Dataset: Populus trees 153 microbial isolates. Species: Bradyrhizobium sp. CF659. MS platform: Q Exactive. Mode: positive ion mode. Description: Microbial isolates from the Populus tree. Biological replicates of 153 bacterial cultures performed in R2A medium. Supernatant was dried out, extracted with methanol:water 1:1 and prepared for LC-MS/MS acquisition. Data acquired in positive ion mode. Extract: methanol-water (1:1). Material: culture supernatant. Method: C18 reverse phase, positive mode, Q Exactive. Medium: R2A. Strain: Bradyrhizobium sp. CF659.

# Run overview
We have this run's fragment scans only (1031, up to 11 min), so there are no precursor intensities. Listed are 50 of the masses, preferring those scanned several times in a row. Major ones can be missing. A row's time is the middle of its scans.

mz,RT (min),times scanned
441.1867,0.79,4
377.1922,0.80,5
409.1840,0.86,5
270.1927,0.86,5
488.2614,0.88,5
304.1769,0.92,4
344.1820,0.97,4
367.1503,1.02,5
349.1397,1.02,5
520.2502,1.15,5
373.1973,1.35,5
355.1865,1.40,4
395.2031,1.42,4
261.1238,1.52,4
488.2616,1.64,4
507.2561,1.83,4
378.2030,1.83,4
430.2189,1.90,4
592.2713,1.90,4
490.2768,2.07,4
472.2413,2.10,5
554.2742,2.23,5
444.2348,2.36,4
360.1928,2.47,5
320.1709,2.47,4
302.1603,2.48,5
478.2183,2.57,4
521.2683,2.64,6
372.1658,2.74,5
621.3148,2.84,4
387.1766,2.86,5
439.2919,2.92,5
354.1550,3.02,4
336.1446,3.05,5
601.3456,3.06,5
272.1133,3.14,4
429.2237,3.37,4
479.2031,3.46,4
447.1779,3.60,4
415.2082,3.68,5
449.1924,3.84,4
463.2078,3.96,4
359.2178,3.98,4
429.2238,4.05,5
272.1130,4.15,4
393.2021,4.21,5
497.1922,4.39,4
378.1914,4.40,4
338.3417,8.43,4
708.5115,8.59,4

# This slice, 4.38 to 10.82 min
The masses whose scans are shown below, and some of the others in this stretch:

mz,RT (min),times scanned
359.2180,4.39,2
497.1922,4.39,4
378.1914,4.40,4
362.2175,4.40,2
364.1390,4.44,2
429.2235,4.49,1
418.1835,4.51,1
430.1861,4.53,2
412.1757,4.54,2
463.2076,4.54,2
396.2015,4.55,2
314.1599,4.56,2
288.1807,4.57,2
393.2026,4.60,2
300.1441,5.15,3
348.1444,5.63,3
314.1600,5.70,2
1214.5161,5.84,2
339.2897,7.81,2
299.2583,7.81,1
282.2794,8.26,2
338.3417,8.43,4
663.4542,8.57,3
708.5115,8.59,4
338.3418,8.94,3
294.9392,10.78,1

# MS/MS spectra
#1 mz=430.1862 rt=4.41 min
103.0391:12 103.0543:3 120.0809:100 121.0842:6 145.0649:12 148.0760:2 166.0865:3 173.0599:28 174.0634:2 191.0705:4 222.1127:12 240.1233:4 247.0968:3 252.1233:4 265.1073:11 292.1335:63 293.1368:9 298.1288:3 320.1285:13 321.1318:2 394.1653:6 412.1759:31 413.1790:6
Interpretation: C23H28NO7+; most likely C23H27NO7 as [M+H]+. No structure assigned. Confidence 1.00. Likely class: Carboxylic acids and derivatives.
Peak assignments:
412.1759 = C23H26NO6+ loss of H2O
394.1653 = C23H24NO5+ loss of 2 H2O
320.1285 = C20H18NO3+
292.1335 = C19H18NO2+ loss of C4H10O5
265.1073 = C14H17O5+ loss of C9H11NO2
240.1233 = C12H18NO4+ loss of C11H10O3
222.1127 = C12H16NO3+
173.0599 = C11H9O2+
145.0649 = C10H9O+
103.0391 = C4H7O3+

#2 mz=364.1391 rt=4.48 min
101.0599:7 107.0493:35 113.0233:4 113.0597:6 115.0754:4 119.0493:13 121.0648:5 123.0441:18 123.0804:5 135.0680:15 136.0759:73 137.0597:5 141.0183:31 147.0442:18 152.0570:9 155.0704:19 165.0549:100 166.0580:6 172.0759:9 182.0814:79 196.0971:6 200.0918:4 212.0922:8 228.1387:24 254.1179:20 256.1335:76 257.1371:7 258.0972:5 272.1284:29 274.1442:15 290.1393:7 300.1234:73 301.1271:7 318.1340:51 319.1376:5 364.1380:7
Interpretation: The ion is C18H22NO7+. Confidence 1.00. Likely class: Carboxylic acids and derivatives.
Peak assignments:
364.1380 = C18H22NO7+ (precursor)
318.1340 = C17H20NO5+ loss of CH2O2
300.1234 = C17H18NO4+ loss of CH2O2 + H2O
290.1393 = C16H20NO4+ loss of C2H2O3
274.1442 = C16H20NO3+ loss of C2H2O4
272.1284 = C16H18NO3+ loss of C2H4O4
258.0972 = C11H16NO6+ loss of C7H6O
256.1335 = C16H18NO2+ loss of C2H4O5
254.1179 = C16H16NO2+ loss of C2H6O5
228.1387 = C15H18NO+ loss of C3H4O6
212.0922 = C10H14NO4+ loss of C8H8O3
196.0971 = C10H14NO3+ loss of C8H8O4
182.0814 = C9H12NO3+ loss of C9H10O4
172.0759 = C11H10NO+ loss of C7H12O6
165.0549 = C9H9O3+ loss of C9H13NO4
155.0704 = C8H11O3+
147.0442 = C9H7O2+
141.0183 = C6H5O4+
137.0597 = C8H9O2+
136.0759 = C8H10NO+
135.0680 = C8H9NO+•
123.0804 = C8H11O+
123.0441 = C7H7O2+
121.0648 = C8H9O+
119.0493 = C8H7O+
115.0754 = C6H11O2+
113.0597 = C6H9O2+
113.0233 = C5H5O3+
107.0493 = C7H7O+
101.0599 = C5H9O2+

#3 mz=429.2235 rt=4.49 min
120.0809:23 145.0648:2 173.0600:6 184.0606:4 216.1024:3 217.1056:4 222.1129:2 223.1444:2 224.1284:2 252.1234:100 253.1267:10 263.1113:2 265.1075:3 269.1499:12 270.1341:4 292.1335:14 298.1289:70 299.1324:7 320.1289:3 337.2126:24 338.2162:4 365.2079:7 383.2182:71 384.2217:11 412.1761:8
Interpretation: C20H33N2O8+; most likely C20H32N2O8 as [M+H]+. No structure assigned. Confidence 0.88. Likely class: Carboxylic acids and derivatives.
Peak assignments:
383.2182 = C19H31N2O6+ loss of CH2O2
365.2079 = C19H29N2O5+ loss of CH2O2 + H2O
337.2126 = C18H29N2O4+ loss of C2H4O4
298.1289 = C14H20NO6+ loss of C6H13NO2
269.1499 = C13H21N2O4+ loss of C7H12O4
252.1234 = C13H18NO4+ loss of C7H15NO4
173.0600 = C11H9O2+

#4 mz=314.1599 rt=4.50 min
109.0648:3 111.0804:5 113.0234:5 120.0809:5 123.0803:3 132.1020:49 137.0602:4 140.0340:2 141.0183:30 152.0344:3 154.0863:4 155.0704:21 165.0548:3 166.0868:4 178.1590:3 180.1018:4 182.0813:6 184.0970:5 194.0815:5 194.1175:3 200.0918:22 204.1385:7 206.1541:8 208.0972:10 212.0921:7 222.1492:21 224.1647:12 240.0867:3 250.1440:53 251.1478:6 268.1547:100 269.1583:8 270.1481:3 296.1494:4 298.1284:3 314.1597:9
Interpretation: C15H24NO6+; most likely C15H23NO6 as [M+H]+. No structure assigned. Confidence 0.98. Likely class: Carboxylic acids and derivatives.
Peak assignments:
314.1597 = C15H24NO6+ (precursor)
268.1547 = C14H22NO4+ loss of CH2O2
250.1440 = C14H20NO3+ loss of CH2O2 + H2O
224.1647 = C13H22NO2+ loss of C2H2O4
222.1492 = C13H20NO2+ loss of C2H4O4
212.0921 = C10H14NO4+ loss of C5H10O2
208.0972 = C11H14NO3+ loss of C4H10O3
206.1541 = C13H20NO+ loss of C2H4O5
204.1385 = C13H18NO+ loss of C2H6O5
200.0918 = C9H14NO4+ loss of C6H10O2
194.0815 = C10H12NO3+ loss of C5H12O3
184.0970 = C9H14NO3+ loss of C6H10O3
182.0813 = C9H12NO3+ loss of C6H12O3
166.0868 = C9H12NO2+ loss of C6H12O4
155.0704 = C8H11O3+ loss of C7H13NO3
154.0863 = C8H12NO2+ loss of C7H12O4
141.0183 = C6H5O4+ loss of C9H19NO2
137.0602 = C8H9O2+ loss of C7H15NO4
132.1020 = C6H14NO2+ loss of C9H10O4
113.0234 = C5H5O3+
111.0804 = C7H11O+

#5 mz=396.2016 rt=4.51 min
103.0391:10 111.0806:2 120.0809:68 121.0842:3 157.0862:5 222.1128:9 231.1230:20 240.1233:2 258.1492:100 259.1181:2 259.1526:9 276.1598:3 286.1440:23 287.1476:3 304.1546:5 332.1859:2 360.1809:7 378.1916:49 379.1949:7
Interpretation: C20H30NO7+; most likely C20H29NO7 as [M+H]+. No structure assigned. Confidence 1.00. Likely class: Carboxylic acids and derivatives.
Peak assignments:
378.1916 = C20H28NO6+ loss of H2O
360.1809 = C20H26NO5+ loss of 2 H2O
304.1546 = C17H22NO4+ loss of C3H8O3
286.1440 = C17H20NO3+
258.1492 = C16H20NO2+ loss of C4H10O5
231.1230 = C11H19O5+ loss of C9H11NO2
222.1128 = C12H16NO3+ loss of C8H14O4
157.0862 = C8H13O3+
103.0391 = C4H7O3+

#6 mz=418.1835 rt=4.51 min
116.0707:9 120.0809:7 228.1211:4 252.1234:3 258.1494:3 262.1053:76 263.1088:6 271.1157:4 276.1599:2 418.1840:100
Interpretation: Comes out with scan 5, and the two masses fit one molecule, C20H29NO7, as [M+H]+ there and [M+Na]+ here. The ion is then C20H29NNaO7+.
Peak assignments:
418.1840 = C20H29NNaO7+ (precursor)
271.1157 = C11H20NaO6+ loss of C9H9NO
262.1053 = C12H17NNaO4+ loss of C8H12O3
228.1211 = C9H19NNaO4+ loss of C11H10O3
116.0707 = C5H10NO2+

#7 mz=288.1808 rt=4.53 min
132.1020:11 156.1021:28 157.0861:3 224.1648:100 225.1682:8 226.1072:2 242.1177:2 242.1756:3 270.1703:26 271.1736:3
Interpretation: C14H26NO5+; most likely C14H25NO5 as [M+H]+. No structure assigned. Confidence 0.99. Likely class: Carboxylic acids and derivatives.
Peak assignments:
270.1703 = C14H24NO4+ loss of H2O
224.1648 = C13H22NO2+ loss of CH2O2 + H2O
156.1021 = C8H14NO2+ loss of C6H12O3
132.1020 = C6H14NO2+ loss of C8H12O3

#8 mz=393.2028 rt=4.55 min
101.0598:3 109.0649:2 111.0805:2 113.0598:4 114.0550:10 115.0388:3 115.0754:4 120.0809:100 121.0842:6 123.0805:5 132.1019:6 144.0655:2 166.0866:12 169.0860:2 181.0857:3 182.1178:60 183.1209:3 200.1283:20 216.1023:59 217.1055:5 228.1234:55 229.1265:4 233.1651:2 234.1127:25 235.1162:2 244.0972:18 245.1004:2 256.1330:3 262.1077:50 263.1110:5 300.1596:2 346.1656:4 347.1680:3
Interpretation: C20H29N2O6+; most likely C20H28N2O6 as [M+H]+. No structure assigned. Confidence 0.98. Likely class: Carboxylic acids and derivatives.
Peak assignments:
346.1656 = C19H24NO5+ loss of CH5NO
262.1077 = C14H16NO4+ loss of C6H13NO2
244.0972 = C14H14NO3+ loss of C6H15NO3
234.1127 = C13H16NO3+ loss of C7H13NO3
228.1234 = C11H18NO4+ loss of C9H11NO2
216.1023 = C13H14NO2+ loss of C7H15NO4
200.1283 = C10H18NO3+ loss of C10H11NO3
182.1178 = C10H16NO2+
166.0866 = C9H12NO2+
132.1019 = C6H14NO2+
123.0805 = C8H11O+
114.0550 = C5H8NO2+
113.0598 = C6H9O2+

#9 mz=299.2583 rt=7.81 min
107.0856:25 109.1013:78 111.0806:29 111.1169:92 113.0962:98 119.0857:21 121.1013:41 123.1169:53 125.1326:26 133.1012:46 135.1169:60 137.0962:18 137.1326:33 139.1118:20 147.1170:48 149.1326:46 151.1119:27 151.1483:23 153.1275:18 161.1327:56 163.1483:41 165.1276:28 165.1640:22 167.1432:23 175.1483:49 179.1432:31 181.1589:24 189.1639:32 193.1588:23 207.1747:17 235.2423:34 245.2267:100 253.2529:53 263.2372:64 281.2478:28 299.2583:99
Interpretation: Tentative composition C18H35O3+. This scan alone may not settle the call. Confidence 0.86.
Peak assignments:
299.2583 = C18H35O3+ (precursor)
281.2478 = C18H33O2+ loss of H2O
263.2372 = C18H31O+ loss of 2 H2O
253.2529 = C17H33O+ loss of CH2O2
245.2267 = C18H29+ loss of 3 H2O
235.2423 = C17H31+ loss of CH2O2 + H2O
181.1589 = C12H21O+ loss of C6H14O2
167.1432 = C11H19O+ loss of C7H16O2
165.1640 = C12H21+ loss of C6H14O3
163.1483 = C12H19+
161.1327 = C12H17+
153.1275 = C10H17O+ loss of C8H18O2
151.1483 = C11H19+ loss of C7H16O3
151.1119 = C10H15O+
149.1326 = C11H17+
147.1170 = C11H15+
139.1118 = C9H15O+ loss of C9H20O2
137.1326 = C10H17+ loss of C8H18O3
137.0962 = C9H13O+
135.1169 = C10H15+
133.1012 = C10H13+
125.1326 = C9H17+ loss of C9H18O3
123.1169 = C9H15+ loss of C9H20O3
121.1013 = C9H13+
119.0857 = C9H11+
113.0962 = C7H13O+ loss of C11H22O2
111.1169 = C8H15+ loss of C10H20O3
111.0806 = C7H11O+ loss of C11H24O2
109.1013 = C8H13+ loss of C10H22O3
107.0856 = C8H11+

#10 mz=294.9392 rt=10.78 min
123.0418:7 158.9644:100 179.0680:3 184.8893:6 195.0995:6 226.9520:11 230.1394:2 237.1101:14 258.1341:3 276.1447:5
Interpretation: Likely salt cluster ion. Confidence 0.94.

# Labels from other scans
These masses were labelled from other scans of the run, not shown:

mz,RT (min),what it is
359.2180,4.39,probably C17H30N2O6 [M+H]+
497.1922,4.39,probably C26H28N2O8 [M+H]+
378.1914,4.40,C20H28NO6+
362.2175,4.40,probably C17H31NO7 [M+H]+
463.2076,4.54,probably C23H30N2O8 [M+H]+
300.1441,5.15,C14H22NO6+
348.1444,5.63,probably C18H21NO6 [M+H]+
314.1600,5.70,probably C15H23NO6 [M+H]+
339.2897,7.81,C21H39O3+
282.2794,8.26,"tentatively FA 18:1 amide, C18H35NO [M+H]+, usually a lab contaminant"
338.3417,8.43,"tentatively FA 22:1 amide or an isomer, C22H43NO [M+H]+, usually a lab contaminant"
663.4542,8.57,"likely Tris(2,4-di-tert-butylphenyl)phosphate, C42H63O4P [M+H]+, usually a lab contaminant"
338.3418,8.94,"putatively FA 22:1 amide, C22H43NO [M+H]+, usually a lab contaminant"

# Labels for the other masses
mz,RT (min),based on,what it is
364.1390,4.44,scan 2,C18H22NO7+
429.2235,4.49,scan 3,probably C20H32N2O8 [M+H]+
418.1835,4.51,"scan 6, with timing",probably [M+Na]+ of the molecule that gives 396.2015 (C20H29NO7)
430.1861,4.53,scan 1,probably C23H27NO7 [M+H]+
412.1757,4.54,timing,probably [M+H-H2O]+ of the molecule that gives 430.1861 (C23H27NO7)
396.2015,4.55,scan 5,probably C20H29NO7 [M+H]+
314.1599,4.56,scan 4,probably C15H23NO6 [M+H]+
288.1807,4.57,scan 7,probably C14H25NO5 [M+H]+
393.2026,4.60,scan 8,probably C20H28N2O6 [M+H]+
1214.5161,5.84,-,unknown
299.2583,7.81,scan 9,tentatively C18H35O3+
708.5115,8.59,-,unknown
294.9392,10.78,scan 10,probably a salt cluster ion

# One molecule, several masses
- At 4.53 min, 2 masses probably come from one molecule, C23H27NO7: 430.1861 [M+H]+ and 412.1757 [M+H-H2O]+.
- At 4.55 min, 2 masses probably come from one molecule, C20H29NO7: 396.2015 [M+H]+ and 418.1835 [M+Na]+.